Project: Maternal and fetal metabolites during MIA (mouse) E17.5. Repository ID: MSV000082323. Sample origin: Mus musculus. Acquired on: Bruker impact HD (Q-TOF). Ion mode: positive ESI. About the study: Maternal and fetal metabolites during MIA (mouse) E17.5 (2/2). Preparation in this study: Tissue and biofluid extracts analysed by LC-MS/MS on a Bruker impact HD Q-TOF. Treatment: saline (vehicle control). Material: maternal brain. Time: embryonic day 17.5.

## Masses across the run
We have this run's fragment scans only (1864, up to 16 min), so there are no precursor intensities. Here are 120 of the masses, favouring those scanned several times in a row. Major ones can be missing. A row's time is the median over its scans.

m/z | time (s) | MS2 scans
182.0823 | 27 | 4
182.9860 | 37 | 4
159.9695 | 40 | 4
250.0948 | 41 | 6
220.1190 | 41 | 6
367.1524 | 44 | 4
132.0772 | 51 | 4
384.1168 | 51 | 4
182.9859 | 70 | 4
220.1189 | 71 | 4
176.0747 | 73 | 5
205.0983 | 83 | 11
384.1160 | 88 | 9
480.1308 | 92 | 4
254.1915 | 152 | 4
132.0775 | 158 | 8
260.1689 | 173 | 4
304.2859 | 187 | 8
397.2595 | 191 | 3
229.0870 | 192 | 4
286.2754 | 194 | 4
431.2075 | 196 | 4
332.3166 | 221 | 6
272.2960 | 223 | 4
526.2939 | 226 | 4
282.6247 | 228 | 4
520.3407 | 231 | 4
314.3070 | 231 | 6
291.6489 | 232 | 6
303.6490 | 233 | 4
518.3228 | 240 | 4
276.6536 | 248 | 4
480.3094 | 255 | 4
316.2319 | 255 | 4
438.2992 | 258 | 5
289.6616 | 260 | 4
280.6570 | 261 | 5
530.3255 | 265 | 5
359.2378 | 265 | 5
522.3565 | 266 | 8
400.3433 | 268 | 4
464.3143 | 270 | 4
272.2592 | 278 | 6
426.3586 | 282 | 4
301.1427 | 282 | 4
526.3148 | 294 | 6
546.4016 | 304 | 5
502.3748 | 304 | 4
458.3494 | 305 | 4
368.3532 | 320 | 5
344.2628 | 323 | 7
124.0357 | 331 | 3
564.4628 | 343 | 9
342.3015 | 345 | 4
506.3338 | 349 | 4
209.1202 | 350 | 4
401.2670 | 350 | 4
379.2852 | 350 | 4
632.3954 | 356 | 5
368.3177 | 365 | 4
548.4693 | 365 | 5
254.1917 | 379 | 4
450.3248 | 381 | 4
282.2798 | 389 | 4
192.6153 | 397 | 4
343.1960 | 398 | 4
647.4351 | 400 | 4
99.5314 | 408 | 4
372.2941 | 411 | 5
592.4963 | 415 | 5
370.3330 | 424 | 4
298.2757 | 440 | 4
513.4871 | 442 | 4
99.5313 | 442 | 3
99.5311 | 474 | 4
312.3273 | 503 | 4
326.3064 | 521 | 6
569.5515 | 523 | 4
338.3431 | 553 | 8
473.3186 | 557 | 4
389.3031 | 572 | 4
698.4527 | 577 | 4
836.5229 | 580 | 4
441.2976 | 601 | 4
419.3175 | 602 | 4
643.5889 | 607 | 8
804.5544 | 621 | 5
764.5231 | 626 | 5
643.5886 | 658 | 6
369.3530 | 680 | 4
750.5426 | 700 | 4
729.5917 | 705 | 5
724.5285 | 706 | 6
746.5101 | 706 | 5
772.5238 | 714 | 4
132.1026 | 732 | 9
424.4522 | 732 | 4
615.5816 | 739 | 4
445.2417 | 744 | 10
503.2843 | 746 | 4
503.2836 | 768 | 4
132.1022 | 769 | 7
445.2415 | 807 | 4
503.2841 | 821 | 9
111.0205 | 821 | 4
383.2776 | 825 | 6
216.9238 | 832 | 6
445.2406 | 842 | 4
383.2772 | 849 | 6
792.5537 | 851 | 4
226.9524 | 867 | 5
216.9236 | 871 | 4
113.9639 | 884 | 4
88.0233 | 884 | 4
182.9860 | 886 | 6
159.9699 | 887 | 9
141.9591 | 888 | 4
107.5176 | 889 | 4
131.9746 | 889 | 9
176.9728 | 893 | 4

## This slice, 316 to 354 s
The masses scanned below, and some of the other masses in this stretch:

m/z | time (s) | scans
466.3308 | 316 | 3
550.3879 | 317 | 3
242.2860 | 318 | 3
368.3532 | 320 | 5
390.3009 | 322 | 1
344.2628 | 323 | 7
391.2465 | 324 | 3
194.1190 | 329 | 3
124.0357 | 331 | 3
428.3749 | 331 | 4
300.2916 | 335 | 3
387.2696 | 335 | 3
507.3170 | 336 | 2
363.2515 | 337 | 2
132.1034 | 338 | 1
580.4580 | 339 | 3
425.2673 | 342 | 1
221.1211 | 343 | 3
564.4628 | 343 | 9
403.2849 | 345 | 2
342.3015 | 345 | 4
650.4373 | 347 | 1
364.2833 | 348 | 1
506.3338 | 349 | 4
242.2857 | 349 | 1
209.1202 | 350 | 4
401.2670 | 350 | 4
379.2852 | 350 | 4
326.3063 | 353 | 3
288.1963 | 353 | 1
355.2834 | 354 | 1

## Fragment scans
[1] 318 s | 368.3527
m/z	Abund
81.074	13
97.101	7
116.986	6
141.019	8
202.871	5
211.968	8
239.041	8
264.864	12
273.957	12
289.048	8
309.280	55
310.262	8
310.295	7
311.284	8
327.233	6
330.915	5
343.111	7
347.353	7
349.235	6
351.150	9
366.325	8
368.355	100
Tentative composition C23H46NO2+.

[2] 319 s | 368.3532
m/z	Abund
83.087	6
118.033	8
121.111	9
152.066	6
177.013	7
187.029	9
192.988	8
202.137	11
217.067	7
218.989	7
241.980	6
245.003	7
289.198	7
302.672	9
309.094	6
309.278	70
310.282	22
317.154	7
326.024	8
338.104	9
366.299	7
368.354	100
Tentative composition C23H46NO2+.

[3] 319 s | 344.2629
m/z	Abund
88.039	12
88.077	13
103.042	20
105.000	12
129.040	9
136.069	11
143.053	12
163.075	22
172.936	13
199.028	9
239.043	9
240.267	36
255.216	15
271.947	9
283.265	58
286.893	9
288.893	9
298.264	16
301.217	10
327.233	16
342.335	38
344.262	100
Low-mass fragments fit 88.039 C3H6NO2+.

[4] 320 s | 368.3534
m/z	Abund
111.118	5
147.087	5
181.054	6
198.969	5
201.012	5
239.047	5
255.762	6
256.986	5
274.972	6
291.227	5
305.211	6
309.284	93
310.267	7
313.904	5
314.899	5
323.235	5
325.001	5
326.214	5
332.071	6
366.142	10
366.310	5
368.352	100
Tentative composition C23H46NO2+. Some main peaks are unassigned, so the spectrum may be mixed.

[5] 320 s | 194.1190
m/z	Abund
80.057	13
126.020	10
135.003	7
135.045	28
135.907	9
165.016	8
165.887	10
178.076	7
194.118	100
Tentative composition C11H16NO2+. A better scan would help confirm this.

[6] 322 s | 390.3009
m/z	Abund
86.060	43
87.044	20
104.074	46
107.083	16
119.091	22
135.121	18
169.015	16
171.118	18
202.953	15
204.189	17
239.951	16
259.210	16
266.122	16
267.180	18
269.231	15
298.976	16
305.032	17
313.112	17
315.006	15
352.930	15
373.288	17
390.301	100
Tentative composition C24H40NO3+. Some main peaks are unassigned, so the spectrum may be mixed.

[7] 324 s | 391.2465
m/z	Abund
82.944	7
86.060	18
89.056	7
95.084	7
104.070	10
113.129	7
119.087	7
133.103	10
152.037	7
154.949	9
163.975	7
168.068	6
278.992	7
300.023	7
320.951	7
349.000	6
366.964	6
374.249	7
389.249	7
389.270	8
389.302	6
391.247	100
Low-mass fragments fit 104.070 C4H10NO2+, 86.060 C4H8NO+.

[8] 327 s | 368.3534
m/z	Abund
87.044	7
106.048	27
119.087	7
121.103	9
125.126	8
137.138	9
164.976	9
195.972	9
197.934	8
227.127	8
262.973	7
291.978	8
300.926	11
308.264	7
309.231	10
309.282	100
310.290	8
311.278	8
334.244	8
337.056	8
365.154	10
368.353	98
Tentative composition C23H46NO2+. Some main peaks are unassigned, so the spectrum may be mixed.

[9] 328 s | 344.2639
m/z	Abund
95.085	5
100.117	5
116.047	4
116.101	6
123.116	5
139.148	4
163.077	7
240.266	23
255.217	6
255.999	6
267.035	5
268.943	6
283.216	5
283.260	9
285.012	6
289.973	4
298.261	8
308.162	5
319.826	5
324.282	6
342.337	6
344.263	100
Low-mass fragments fit 139.148 C10H19+.

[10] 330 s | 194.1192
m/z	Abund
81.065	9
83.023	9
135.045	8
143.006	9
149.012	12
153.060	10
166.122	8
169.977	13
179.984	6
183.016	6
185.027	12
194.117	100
Composition C11H16NO2+; not identified further. A better scan would help confirm this.

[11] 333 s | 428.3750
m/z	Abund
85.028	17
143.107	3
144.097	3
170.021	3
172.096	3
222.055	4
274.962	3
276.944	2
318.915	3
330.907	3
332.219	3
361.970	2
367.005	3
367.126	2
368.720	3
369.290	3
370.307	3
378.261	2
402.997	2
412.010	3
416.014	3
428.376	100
Tentative composition C25H50NO4+.

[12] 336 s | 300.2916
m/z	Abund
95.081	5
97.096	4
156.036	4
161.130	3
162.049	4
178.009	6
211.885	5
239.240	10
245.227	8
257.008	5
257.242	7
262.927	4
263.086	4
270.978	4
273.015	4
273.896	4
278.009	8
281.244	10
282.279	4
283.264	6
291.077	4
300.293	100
Neutral losses: NH3 to 283.264.

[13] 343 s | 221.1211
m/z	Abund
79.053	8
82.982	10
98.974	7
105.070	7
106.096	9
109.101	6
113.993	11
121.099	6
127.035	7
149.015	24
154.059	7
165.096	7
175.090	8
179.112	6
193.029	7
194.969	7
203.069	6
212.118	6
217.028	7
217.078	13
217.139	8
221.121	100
Unassigned.

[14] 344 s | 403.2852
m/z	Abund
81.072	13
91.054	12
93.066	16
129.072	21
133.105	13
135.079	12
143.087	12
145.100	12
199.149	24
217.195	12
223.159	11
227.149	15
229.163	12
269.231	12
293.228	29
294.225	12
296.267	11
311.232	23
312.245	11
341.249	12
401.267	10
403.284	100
Composition C25H39O4+; not identified further.

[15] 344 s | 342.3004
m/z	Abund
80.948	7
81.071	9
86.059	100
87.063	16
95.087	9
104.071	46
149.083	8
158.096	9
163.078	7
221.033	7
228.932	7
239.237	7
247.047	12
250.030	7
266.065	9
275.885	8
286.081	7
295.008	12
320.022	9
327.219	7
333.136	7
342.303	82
Low-mass fragments fit 104.071 C4H10NO2+.

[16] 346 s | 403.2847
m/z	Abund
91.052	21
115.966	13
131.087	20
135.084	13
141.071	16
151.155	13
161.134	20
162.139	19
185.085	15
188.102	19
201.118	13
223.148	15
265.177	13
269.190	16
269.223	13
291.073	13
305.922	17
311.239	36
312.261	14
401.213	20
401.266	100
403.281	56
Low-mass fragments fit 141.071 C11H9+.

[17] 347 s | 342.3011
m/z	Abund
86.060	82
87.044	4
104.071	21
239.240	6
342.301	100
Composition C20H40NO3+; not identified further. A better scan would help confirm this.
Peaks: 342.301 = C20H40NO3+ (precursor); 104.071 = C4H10NO2+; 87.044 = C4H7O2+; 86.060 = C4H8NO+

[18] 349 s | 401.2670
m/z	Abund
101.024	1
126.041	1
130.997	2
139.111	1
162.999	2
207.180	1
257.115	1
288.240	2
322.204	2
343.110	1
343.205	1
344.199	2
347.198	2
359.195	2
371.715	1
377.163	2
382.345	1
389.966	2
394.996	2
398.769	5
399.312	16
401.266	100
Composition C23H38NaO4+; not identified further. This ion alone may not settle the call.

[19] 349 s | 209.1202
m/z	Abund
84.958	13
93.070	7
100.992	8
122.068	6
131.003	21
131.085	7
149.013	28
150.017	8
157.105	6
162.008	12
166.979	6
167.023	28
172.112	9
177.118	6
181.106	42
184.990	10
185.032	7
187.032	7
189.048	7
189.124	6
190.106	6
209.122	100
Unassigned.

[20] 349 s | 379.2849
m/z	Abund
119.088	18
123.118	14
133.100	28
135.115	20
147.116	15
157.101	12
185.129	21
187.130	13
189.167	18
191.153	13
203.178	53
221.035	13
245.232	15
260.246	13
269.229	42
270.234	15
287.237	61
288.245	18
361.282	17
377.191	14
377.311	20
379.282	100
Low-mass fragments fit 157.101 C12H13+, 123.118 C9H15+.

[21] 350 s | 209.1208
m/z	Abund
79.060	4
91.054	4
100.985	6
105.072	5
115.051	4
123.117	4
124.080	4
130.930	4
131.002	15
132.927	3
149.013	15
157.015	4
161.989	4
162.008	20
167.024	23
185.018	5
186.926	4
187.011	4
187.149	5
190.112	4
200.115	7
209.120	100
No confident match or formula.

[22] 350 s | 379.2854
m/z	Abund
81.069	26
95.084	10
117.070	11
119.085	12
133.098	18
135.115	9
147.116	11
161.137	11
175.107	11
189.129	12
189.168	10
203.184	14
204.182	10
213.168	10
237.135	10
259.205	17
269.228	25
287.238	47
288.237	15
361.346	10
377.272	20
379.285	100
Tentative composition C23H39O4+. A better scan would help confirm this.

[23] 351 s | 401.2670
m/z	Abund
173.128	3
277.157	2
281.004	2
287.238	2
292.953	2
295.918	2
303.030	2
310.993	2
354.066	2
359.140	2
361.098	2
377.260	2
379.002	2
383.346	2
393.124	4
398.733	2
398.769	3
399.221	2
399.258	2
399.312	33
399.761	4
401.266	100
Composition C23H38NaO4+; not identified further. This ion alone may not settle the call.

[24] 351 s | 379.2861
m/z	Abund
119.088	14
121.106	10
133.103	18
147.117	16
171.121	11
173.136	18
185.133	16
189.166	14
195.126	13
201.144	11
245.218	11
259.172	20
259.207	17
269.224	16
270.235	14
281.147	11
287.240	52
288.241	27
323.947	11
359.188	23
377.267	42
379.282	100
Low-mass fragments fit 147.117 C11H15+.

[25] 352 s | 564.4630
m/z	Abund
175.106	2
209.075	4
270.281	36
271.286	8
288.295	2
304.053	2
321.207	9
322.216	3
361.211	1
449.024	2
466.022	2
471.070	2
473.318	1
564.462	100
Candidate ion formulas, none certain: C34H62NO5+, score 0.53. If C34H62NO5+: fragments: 321.207 C19H29O4+, 270.281 C17H36NO+.

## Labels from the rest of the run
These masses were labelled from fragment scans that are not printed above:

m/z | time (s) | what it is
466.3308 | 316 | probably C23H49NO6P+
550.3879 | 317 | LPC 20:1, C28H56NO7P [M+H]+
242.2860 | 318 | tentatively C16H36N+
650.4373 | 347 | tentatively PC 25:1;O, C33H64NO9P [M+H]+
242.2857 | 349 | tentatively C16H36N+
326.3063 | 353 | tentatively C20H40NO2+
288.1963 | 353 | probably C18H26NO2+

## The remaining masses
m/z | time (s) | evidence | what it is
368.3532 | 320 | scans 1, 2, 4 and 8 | tentatively C23H46NO2+
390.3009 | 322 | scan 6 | tentatively C24H40NO3+ (the spectrum may be mixed)
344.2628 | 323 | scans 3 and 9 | unassigned
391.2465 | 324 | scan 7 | unassigned
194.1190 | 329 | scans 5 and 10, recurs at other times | tentatively C11H16NO2+ (perhaps background, or a peak's tail)
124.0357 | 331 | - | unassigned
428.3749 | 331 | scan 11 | tentatively C25H50NO4+
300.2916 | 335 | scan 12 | unassigned
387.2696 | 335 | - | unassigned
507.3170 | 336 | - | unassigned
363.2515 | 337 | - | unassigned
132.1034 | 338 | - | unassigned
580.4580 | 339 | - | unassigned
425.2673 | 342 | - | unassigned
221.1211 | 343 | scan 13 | unassigned
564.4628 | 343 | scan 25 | unassigned
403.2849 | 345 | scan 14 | probably C25H39O4+
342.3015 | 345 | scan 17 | probably C20H40NO3+
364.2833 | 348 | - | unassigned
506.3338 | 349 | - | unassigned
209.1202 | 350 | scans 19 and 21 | unassigned
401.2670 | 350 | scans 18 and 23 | probably C23H38NaO4+
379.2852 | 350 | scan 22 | tentatively C23H39O4+
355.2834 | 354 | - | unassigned